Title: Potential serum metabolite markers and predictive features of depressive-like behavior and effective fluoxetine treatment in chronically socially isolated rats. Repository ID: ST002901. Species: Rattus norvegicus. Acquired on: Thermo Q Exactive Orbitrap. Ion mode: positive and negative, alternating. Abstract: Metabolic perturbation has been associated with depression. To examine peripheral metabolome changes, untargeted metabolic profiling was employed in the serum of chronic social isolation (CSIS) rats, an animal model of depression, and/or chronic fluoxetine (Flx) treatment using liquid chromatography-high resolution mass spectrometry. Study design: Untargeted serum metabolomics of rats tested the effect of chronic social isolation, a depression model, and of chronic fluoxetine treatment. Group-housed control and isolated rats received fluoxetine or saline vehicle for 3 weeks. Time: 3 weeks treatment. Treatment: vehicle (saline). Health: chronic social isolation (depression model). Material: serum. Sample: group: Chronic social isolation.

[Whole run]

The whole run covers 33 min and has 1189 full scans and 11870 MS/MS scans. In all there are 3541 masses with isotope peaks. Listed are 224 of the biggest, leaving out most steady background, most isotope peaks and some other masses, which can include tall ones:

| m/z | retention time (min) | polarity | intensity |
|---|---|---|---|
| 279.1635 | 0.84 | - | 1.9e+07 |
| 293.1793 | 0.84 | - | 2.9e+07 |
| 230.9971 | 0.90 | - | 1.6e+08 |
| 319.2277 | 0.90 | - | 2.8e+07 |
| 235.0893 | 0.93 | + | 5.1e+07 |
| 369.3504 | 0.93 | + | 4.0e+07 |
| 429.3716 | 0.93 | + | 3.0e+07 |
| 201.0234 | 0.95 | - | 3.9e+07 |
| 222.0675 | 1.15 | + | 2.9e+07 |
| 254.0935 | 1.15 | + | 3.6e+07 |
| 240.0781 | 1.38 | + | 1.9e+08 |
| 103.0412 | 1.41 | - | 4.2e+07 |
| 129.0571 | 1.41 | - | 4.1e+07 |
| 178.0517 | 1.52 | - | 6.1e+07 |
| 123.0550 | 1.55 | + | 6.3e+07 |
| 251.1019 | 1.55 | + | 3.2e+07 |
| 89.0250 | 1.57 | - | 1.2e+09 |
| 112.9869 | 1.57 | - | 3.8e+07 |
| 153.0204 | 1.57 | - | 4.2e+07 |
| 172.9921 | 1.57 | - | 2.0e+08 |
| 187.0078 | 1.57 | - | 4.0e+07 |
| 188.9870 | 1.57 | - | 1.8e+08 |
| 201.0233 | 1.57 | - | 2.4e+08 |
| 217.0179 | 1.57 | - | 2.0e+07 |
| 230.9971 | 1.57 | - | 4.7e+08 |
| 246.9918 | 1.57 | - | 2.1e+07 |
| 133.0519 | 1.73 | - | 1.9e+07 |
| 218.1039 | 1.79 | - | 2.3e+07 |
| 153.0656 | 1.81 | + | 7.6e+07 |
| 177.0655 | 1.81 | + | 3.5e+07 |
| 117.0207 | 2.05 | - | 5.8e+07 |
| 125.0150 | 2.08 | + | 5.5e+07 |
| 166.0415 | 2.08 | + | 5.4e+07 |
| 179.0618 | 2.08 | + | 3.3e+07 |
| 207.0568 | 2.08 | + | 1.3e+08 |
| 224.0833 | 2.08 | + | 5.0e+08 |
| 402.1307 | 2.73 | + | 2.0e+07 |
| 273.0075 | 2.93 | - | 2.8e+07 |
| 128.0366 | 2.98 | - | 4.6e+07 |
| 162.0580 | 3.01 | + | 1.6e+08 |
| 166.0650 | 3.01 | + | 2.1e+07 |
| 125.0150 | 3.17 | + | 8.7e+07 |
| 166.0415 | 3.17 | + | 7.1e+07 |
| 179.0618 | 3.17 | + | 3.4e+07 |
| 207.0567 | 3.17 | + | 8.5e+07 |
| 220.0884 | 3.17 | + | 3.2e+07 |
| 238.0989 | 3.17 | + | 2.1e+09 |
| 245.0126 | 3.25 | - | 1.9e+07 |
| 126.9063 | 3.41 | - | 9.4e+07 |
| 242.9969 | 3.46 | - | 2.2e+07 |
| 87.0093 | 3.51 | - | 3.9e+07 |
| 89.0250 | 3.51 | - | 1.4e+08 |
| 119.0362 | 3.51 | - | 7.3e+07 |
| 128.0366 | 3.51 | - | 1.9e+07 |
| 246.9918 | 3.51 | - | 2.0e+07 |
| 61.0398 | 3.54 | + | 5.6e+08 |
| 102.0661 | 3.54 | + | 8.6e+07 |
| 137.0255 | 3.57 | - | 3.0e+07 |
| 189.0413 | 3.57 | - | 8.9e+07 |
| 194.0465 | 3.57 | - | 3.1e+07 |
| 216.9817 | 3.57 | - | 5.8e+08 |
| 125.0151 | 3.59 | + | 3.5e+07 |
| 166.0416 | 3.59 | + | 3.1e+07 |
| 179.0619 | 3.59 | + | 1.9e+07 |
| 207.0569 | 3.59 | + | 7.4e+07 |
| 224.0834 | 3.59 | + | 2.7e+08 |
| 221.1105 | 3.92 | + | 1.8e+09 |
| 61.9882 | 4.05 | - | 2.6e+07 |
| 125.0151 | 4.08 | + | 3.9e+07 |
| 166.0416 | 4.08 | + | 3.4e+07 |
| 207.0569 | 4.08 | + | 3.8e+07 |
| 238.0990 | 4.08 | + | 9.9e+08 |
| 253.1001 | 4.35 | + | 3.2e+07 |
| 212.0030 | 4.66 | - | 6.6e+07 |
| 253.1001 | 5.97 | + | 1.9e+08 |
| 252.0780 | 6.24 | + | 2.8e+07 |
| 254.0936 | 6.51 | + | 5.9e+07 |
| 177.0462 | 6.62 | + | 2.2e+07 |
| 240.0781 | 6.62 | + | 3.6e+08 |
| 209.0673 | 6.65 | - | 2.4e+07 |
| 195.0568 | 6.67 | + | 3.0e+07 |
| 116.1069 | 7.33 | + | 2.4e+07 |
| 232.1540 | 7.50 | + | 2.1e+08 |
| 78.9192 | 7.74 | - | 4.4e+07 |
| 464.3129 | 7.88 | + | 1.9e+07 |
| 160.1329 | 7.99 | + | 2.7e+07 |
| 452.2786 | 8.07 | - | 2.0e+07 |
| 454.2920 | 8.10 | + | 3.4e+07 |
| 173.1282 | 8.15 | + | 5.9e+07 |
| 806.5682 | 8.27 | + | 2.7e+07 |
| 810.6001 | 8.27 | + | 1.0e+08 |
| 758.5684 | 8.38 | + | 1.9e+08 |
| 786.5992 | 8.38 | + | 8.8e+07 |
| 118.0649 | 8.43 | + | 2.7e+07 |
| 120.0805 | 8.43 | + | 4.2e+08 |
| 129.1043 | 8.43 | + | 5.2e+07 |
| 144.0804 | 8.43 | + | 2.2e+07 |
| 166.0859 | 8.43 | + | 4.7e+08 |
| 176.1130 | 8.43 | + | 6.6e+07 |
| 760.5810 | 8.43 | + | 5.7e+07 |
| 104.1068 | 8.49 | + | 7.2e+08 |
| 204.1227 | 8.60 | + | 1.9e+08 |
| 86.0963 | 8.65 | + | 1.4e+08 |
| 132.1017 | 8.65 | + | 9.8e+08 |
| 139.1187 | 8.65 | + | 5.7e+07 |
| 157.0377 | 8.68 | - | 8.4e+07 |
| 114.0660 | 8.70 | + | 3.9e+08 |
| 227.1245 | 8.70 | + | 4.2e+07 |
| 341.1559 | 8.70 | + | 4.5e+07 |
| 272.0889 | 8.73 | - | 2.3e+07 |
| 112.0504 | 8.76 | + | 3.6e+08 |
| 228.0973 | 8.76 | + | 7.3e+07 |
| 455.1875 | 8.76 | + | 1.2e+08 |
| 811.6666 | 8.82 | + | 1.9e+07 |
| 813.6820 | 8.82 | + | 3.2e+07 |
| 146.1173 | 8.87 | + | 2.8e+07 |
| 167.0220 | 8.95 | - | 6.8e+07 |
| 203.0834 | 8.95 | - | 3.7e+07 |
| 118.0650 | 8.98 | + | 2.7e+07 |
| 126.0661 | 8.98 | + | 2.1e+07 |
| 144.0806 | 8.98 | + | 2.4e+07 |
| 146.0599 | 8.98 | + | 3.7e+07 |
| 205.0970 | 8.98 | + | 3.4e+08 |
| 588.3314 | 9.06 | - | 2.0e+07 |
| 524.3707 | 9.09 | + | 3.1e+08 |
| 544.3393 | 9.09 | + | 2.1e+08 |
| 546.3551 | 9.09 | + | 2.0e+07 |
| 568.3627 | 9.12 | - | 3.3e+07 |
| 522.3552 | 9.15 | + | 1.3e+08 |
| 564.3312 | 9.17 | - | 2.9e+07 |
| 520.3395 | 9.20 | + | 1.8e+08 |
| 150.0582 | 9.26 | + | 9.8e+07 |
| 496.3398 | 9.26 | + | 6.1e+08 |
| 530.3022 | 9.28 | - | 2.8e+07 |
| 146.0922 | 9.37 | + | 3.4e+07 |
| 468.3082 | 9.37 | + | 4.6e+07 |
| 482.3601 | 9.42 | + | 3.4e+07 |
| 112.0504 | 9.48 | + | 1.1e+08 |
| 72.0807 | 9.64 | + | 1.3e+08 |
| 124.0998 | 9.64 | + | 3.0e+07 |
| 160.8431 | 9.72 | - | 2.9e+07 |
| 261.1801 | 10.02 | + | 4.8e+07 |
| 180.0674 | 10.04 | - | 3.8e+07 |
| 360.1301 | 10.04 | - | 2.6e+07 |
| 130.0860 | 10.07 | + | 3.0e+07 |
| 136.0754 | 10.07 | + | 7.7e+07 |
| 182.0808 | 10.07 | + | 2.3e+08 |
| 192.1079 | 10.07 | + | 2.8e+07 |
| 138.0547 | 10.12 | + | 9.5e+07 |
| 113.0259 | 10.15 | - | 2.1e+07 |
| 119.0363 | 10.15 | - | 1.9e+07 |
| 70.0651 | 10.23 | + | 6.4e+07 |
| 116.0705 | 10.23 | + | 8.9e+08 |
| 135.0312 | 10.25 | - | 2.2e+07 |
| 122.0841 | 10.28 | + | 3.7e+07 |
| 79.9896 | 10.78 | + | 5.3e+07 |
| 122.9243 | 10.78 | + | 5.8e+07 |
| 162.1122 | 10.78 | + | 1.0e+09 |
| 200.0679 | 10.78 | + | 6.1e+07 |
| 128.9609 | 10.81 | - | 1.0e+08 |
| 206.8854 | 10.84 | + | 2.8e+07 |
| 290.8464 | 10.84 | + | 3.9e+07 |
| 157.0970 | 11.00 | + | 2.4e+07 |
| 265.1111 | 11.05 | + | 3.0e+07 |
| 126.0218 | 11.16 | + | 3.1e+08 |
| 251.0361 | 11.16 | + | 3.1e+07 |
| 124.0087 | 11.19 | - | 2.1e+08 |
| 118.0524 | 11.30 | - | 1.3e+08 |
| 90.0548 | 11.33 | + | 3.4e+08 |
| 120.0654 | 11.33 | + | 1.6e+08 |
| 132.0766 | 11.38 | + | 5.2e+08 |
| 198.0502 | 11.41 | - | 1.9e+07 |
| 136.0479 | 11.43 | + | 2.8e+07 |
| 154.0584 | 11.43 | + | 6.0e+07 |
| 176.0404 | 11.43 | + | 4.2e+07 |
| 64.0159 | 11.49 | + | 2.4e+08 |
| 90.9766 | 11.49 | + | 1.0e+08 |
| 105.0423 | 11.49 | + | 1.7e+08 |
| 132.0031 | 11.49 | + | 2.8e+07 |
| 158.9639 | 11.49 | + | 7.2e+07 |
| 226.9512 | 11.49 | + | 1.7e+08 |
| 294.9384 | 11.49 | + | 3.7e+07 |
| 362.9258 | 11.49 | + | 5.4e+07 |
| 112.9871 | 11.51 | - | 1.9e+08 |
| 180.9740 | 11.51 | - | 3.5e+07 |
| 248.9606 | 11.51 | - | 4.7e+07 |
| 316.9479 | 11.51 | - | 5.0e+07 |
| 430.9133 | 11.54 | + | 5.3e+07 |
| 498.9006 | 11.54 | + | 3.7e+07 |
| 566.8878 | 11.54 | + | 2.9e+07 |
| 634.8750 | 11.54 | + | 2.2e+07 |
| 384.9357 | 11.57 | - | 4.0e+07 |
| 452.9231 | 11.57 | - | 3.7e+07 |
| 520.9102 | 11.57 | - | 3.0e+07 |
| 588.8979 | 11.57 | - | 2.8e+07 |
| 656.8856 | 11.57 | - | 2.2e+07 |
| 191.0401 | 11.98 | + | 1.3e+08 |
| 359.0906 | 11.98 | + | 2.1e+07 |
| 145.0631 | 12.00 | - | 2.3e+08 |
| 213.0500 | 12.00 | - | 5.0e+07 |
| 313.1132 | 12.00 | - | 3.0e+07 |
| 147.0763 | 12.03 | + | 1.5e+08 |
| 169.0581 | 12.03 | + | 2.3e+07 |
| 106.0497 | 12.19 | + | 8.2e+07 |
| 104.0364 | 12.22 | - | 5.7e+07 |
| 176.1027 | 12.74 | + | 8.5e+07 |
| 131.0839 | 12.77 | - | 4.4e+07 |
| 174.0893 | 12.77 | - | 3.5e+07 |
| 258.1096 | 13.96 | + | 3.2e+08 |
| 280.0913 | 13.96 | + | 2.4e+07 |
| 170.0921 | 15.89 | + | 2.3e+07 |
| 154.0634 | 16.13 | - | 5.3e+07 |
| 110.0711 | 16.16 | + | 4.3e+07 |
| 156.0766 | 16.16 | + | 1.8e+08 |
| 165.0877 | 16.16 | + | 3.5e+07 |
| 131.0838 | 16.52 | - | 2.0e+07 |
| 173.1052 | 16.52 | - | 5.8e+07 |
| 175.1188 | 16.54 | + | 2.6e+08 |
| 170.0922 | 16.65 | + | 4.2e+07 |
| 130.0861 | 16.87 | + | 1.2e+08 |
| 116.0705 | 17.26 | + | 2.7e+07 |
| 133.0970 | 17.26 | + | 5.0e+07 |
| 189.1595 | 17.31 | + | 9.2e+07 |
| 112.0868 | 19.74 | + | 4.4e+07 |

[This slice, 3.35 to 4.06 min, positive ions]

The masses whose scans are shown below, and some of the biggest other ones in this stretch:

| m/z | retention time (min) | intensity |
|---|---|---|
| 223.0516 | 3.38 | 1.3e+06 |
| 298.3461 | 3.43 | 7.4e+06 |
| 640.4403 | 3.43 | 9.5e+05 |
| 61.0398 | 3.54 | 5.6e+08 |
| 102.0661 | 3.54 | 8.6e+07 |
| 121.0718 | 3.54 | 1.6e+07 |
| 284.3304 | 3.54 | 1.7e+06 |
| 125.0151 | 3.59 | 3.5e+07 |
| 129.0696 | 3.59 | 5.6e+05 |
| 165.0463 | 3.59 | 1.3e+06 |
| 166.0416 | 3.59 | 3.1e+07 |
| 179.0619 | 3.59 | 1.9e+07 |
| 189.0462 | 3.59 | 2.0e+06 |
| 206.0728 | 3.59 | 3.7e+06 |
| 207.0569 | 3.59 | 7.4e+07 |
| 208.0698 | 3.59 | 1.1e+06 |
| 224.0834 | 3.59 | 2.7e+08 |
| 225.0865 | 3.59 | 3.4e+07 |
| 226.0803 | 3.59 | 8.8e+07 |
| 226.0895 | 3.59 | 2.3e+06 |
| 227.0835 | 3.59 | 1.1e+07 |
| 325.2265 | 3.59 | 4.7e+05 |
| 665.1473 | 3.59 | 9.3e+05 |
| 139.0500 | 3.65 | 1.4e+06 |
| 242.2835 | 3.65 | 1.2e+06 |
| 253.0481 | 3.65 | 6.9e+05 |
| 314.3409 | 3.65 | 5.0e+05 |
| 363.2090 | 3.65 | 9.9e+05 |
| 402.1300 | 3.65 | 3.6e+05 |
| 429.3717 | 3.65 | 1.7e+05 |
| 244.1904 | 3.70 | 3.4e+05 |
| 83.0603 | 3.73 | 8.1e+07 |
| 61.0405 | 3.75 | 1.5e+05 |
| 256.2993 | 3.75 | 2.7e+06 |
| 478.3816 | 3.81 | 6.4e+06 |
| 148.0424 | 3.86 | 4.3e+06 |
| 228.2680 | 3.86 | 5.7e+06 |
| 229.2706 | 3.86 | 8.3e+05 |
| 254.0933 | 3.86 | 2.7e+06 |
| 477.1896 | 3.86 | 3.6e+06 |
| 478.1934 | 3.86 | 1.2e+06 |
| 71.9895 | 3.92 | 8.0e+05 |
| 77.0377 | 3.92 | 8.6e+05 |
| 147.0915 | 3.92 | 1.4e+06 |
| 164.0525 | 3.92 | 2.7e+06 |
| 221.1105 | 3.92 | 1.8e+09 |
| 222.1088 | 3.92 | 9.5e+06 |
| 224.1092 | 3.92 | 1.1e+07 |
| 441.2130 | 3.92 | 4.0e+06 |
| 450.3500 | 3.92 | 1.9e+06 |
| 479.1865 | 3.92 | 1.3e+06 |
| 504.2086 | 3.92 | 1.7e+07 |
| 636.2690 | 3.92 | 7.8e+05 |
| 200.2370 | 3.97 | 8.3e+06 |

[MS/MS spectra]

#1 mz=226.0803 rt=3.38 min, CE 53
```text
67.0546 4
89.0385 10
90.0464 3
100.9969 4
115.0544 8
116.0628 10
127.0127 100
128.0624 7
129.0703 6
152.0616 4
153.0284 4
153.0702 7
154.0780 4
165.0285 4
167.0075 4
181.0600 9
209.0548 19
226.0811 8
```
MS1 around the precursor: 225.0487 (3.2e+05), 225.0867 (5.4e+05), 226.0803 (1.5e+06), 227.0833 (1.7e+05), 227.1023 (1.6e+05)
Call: The ion is C12H15ClNO+. The selected precursor is its M+2 isotope peak.

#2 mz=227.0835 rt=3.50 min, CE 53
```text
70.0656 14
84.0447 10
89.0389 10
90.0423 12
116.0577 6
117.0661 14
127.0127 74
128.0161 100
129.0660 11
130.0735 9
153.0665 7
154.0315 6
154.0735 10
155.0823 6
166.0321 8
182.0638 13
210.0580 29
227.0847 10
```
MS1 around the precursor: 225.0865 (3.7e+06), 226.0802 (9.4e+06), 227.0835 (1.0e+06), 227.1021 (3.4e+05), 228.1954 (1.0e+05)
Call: Precursor loses NH3 to 210.0580, CH3NO to 182.0638. No confident formula. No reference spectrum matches.

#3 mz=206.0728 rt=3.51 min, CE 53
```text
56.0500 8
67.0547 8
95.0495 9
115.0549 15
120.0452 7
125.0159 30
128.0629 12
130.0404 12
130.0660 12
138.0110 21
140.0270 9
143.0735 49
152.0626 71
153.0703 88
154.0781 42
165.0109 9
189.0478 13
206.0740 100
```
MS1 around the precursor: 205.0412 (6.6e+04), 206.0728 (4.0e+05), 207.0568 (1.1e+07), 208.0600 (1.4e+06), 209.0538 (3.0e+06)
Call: The ion is C12H13ClN+. Confidence 0.98. Class: Benzene and substituted derivatives. Another ion of the same compound would help confirm this.
Peaks: 206.0740 = precursor | 189.0478 = C12H10Cl+ loss of NH3 | 154.0781 = C12H10+• | 143.0735 = C10H9N+• | 140.0270 = C7H7ClN+ loss of C5H6 | 138.0110 = C7H5ClN+ loss of C5H8 | 130.0660 = C9H8N+ loss of C3H5Cl | 128.0629 = C10H8+• | 125.0159 = C7H6Cl+ loss of C5H7N | 115.0549 = C9H7+ loss of C3H6ClN | 67.0547 = C5H7+ | 56.0500 = C3H6N+

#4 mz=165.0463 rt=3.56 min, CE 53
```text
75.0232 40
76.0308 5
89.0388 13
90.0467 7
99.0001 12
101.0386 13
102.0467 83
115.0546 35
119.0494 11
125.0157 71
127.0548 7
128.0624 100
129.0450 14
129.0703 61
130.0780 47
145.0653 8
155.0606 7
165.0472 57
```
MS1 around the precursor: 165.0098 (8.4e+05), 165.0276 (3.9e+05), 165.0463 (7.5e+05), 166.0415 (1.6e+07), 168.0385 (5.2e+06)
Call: The ion is C10H10Cl+. Confidence 0.95. The spectrum may be mixed.
Peaks: 165.0472 = precursor | 130.0780 = C10H10+• | 129.0703 = C10H9+ loss of HCl | 125.0157 = C7H6Cl+ loss of C3H4 | 115.0546 = C9H7+ loss of CH3Cl | 102.0467 = C8H6+• | 101.0386 = C8H5+ loss of C2H5Cl | 99.0001 = C5H4Cl+ loss of C5H6 | 89.0388 = C7H5+ loss of C3H5Cl
Structure candidates for C10H11ClO [M+H-H2O]+, most likely first: 1-(4-chlorophenyl)cyclobutan-1-ol, OC1(c2ccc(Cl)cc2)CCC1 (15%) | 1-(2-chlorophenyl)cyclobutan-1-ol, OC1(c2ccccc2Cl)CCC1 (5%) | none of these (80%)

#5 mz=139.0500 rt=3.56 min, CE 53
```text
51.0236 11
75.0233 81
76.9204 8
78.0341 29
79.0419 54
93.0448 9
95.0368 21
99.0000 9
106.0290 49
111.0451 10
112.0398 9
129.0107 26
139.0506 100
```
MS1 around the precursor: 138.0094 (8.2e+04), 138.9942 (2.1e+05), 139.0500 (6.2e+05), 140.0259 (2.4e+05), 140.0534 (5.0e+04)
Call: The ion is C6H7N2O2+.

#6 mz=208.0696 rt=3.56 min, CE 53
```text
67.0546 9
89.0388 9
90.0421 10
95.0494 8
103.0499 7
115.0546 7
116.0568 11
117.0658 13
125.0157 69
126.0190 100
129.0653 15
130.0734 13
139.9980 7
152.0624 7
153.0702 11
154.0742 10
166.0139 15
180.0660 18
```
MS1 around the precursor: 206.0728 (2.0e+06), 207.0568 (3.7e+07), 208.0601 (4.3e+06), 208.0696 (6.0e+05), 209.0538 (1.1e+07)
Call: No confident formula. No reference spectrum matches. The spectrum may be mixed.

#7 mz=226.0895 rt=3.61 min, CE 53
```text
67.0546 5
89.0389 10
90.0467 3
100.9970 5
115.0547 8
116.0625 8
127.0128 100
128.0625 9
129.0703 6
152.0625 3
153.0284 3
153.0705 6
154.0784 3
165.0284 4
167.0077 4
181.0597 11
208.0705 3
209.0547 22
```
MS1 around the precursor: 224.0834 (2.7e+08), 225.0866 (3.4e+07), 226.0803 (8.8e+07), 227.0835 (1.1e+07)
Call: No confident formula. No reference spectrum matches. The spectrum may be mixed.

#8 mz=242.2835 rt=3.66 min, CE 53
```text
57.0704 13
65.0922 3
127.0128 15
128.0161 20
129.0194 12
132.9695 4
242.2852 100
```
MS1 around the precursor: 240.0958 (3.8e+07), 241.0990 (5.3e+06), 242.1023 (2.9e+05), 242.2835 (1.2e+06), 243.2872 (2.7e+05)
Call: The ion is C16H36N+. This scan alone may not settle the call.

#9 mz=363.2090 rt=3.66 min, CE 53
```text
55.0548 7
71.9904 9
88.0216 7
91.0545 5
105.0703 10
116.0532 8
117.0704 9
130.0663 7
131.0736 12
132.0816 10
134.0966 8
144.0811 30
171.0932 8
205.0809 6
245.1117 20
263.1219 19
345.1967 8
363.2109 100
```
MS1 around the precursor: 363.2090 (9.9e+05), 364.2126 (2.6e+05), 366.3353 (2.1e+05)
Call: Candidate ion formulas, none certain: C20H31N2O2S+ 0.76. Top candidate: [M+H]+ of C20H30N2O2S. Assuming C20H31N2O2S+: assigned ions: 263.1219 C14H19N2OS+, 245.1117 C14H17N2S+, 205.0809 C11H13N2S+, 171.0932 C11H11N2+, 144.0811 C10H10N+, 134.0966 C9H12N+, 132.0816 C9H10N+, 130.0663 C9H8N+, 117.0704 C9H9+, 116.0532 C5H10NS+, 105.0703 C8H9+, 91.0545 C7H7+, 88.0216 C3H6NS+, 71.9904 C2H2NS+, 55.0548 C4H7+. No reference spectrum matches.

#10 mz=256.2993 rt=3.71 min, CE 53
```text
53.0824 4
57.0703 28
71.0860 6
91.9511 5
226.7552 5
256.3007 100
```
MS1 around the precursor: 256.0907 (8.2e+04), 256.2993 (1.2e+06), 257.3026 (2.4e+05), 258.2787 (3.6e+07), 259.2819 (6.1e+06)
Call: The ion is C17H38N+. Confidence 1.00. Class: Organonitrogen compounds.
Peaks: 256.3007 = precursor | 71.0860 = C5H11+ | 57.0703 = C4H9+

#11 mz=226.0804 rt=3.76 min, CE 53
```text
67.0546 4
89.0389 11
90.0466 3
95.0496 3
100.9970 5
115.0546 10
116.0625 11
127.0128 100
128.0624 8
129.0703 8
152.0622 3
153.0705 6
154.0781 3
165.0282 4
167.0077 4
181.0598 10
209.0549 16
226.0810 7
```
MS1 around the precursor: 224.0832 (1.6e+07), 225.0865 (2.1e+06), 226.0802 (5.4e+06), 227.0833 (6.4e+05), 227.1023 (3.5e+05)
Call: The ion is C12H15ClNO+. The selected precursor is its M+2 isotope peak.

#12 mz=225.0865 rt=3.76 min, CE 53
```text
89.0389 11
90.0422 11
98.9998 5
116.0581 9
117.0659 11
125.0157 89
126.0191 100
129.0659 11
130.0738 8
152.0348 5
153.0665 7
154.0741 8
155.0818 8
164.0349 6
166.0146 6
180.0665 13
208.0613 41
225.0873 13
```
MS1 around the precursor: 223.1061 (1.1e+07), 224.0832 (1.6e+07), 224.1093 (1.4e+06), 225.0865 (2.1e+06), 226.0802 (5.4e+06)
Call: The ion is C12H15ClNO+. The selected precursor is its M+1 isotope peak.

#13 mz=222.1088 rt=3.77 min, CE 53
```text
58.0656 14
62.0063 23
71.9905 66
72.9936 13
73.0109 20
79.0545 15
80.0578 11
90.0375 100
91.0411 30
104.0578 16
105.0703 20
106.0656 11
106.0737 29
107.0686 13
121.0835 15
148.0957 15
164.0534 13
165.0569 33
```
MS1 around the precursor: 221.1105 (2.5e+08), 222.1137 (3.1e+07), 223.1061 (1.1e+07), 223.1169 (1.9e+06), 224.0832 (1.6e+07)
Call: No confident formula. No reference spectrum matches. The spectrum may be mixed.

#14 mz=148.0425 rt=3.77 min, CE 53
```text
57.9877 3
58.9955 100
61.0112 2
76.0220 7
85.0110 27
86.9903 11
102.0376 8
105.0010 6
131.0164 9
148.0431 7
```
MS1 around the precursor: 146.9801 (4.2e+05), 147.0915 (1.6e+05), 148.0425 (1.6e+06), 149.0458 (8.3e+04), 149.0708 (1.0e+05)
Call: The ion is C5H10NO2S+. Confidence 1.00. Class: Carboxylic acids and derivatives.
Peaks: 148.0431 = precursor | 131.0164 = C5H7O2S+ loss of NH3 | 105.0010 = C3H5O2S+ loss of C2H5N | 102.0376 = C4H8NS+ loss of CH2O2 | 86.9903 = C3H3OS+ loss of C2H7NO | 85.0110 = C4H5S+ loss of CH5NO2 | 76.0220 = C2H6NS+ loss of C3H4O2 | 58.9955 = C2H3S+ loss of C3H7NO2

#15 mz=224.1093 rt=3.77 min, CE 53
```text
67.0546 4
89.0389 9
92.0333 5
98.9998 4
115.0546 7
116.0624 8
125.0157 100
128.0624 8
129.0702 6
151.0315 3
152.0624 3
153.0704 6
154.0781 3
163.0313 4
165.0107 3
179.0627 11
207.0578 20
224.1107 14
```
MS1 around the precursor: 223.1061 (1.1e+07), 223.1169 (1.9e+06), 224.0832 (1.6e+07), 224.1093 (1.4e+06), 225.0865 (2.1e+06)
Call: No confident formula. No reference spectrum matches. The spectrum may be mixed.

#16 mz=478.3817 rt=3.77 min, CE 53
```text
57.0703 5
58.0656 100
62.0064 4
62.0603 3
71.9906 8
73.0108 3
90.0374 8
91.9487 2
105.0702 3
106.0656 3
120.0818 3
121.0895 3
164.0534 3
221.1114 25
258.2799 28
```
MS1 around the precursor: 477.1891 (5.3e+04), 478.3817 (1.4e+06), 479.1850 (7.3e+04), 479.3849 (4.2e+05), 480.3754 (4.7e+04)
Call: Candidate ion formulas, none certain: C28H52N3OS+ 0.42. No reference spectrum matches.

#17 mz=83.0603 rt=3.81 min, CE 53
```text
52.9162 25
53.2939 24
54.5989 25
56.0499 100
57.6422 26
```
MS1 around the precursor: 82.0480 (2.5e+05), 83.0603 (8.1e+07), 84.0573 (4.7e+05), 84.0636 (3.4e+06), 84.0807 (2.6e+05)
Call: C4H7N2+; most likely C4H6N2 as [M+H]+. No structure assigned. This scan alone may not settle the call. Confidence 0.90.
Peaks: 56.0499 = C3H6N+ loss of HCN
Structure candidates for C4H6N2 [M+H]+, most likely first: Fomepizole, Cc1cn[nH]c1 (34%) | 4-methylimidazole, Cc1cnc[nH]1 (6%) | none of these (60%)

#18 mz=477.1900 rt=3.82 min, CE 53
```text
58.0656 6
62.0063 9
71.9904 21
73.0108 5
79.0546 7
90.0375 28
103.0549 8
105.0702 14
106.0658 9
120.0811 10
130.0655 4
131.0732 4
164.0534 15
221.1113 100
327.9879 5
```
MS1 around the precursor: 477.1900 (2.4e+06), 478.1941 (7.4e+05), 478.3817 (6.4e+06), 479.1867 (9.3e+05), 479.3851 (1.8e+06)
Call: Candidate ion formulas, none certain: C20H33N2O9S+ 0.26. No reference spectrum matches.

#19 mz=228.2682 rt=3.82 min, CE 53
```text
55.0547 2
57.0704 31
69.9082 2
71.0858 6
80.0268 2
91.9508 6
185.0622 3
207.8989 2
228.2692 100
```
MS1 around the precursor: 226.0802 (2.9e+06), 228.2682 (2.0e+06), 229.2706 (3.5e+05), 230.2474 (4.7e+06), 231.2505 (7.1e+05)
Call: The ion is C15H34N+. Confidence 1.00. Class: Organonitrogen compounds.
Peaks: 228.2692 = precursor | 71.0858 = C5H11+ | 57.0704 = C4H9+ | 55.0547 = C4H7+

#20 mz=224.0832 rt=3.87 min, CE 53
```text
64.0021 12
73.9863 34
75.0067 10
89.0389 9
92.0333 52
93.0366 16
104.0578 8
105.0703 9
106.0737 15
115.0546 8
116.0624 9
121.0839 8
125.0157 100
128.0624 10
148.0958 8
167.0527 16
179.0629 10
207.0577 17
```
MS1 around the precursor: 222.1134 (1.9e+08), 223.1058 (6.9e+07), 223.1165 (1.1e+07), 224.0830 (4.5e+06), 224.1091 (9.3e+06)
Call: Ion formula probably C12H15ClNO+. The spectrum may be mixed.

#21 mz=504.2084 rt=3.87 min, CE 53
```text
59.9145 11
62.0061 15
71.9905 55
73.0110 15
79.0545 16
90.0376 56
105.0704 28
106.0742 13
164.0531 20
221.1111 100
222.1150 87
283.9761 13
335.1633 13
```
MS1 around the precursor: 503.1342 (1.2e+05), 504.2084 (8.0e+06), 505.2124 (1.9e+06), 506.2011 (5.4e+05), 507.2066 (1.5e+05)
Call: No confident formula. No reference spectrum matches.

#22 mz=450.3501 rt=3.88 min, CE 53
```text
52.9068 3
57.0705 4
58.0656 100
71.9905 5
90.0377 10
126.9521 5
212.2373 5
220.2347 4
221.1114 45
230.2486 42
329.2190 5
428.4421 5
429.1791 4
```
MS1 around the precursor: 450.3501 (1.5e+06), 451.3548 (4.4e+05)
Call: Candidate ion formulas, none certain: C26H48N3OS+ 0.33. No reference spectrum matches.

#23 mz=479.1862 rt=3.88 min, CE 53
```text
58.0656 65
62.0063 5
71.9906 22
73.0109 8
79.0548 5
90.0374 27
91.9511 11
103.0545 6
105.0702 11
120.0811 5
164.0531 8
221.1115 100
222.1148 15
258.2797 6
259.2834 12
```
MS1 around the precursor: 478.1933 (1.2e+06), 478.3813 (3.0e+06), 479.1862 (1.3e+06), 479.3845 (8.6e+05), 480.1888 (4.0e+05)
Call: No confident formula. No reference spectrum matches.

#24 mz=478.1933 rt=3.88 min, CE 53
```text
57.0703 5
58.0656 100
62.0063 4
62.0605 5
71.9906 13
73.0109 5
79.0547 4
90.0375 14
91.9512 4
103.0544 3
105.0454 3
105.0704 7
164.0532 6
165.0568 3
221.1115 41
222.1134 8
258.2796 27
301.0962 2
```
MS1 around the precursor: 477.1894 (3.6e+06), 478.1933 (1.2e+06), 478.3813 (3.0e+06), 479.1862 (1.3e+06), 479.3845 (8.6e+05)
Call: No confident formula. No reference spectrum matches. The spectrum may be mixed.

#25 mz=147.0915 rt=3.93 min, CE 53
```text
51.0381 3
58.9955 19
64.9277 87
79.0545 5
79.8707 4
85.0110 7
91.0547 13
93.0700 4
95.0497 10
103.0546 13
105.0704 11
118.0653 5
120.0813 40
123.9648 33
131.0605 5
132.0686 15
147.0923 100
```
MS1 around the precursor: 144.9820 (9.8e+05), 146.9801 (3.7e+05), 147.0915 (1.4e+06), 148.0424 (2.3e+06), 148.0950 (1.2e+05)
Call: Ion formula probably C9H11N2+.

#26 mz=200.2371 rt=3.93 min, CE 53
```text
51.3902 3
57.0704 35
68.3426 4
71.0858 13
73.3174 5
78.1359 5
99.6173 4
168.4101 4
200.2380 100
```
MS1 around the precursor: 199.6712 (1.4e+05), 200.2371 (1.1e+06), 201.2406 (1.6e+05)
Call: The ion is C13H30N+. Confidence 0.99. Class: Organonitrogen compounds.
Peaks: 200.2380 = precursor | 71.0858 = C5H11+ | 57.0704 = C4H9+

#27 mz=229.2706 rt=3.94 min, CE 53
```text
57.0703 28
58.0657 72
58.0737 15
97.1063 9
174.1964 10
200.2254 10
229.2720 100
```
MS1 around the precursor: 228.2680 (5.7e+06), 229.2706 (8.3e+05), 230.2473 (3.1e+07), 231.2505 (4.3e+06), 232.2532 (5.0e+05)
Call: No confident formula. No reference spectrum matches.

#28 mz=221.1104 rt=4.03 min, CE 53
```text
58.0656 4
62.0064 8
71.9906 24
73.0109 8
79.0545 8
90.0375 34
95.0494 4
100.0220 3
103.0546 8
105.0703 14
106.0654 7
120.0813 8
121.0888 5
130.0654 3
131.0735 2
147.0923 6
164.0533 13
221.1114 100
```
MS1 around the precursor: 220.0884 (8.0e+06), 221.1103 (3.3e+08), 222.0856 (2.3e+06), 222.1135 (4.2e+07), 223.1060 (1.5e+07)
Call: Level 2: Xylazine | C12H16N2S | [M+H]+ | Cc1cccc(C)c1NC1=NCCCS1.
Peaks: 221.1114 = precursor | 164.0533 = C9H10NS+ loss of C3H7N | 147.0923 = C9H11N2+ loss of C3H6S | 130.0654 = C9H8N+ loss of C3H9NS | 121.0888 = C8H11N+• | 120.0813 = C8H10N+ | 106.0654 = C7H8N+ | 105.0703 = C8H9+ | 103.0546 = C8H7+ | 100.0220 = C4H6NS+ | 90.0375 = C3H8NS+ | 73.0109 = C3H5S+ | 71.9906 = C2H2NS+ | 62.0064 = CH4NS+ | 58.0656 = C3H8N+

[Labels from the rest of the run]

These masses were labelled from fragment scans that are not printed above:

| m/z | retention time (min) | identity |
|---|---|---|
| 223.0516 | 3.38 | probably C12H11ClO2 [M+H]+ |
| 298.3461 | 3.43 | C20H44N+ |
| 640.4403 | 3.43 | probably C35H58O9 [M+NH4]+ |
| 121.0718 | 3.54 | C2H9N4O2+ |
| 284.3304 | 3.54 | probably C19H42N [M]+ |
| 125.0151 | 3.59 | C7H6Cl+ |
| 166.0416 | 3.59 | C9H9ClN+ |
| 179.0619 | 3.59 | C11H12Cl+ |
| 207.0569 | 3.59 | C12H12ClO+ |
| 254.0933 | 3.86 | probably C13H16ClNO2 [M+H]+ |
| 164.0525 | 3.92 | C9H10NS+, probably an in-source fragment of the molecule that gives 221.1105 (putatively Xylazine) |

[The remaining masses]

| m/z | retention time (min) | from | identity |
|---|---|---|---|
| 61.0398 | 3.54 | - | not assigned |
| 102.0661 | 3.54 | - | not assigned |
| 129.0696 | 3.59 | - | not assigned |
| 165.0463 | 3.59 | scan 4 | C10H10Cl+ (the spectrum may be mixed) |
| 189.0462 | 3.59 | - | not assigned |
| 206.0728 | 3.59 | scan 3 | probably C12H13ClN+ |
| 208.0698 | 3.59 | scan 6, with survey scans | probably an isotope peak of 206.0728 |
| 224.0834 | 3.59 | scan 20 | tentatively C12H15ClNO+ (the spectrum may be mixed) |
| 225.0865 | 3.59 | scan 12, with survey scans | probably an isotope peak of 224.0834 |
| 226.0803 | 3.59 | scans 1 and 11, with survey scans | probably an isotope peak of 224.0834 |
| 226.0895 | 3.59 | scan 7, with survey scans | probably an isotope peak of 224.0834 |
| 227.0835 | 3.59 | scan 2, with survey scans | probably an isotope peak of 224.0834 |
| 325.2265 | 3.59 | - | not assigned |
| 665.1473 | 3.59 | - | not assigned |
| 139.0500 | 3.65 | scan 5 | probably C6H7N2O2+ |
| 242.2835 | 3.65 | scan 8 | probably C16H36N+ |
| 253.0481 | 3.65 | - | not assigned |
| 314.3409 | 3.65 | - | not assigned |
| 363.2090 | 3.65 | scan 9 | not assigned |
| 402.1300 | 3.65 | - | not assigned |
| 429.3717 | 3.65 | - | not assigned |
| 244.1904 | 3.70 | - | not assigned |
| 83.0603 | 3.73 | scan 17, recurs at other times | probably C4H6N2 [M+H]+ (perhaps background, or a peak's tail) |
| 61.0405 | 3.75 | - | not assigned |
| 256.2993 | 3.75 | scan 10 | C17H38N+ |
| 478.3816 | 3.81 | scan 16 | not assigned |
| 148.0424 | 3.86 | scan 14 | C5H10NO2S+ |
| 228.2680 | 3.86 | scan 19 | C15H34N+ |
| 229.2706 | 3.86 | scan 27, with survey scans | probably an isotope peak of 228.2680 |
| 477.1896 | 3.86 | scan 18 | not assigned |
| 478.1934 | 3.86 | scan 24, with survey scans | probably an isotope peak of 477.1896 |
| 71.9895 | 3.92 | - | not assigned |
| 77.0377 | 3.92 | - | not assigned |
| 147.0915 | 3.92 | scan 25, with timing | C9H11N2+, probably an in-source fragment of the molecule that gives 221.1105 (putatively Xylazine) |
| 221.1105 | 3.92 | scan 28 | putatively Xylazine, C12H16N2S [M+H]+ |
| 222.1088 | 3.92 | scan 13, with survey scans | probably an isotope peak of 221.1105 |
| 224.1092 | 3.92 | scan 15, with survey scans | probably an isotope peak of 221.1105 |
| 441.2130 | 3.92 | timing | probably [2M+H]+ of the molecule that gives 221.1105 (putatively Xylazine) |
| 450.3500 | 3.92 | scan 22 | not assigned |
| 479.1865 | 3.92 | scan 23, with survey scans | probably an isotope peak of 477.1896 |
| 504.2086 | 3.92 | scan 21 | not assigned |
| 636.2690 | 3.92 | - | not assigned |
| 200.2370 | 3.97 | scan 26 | C13H30N+ |

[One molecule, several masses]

- At 3.92 min, 4 masses probably come from one molecule, putatively Xylazine (C12H16N2S): 221.1105 [M+H]+, 441.2130 [2M+H]+, 147.0915 fragment and 164.0525 fragment.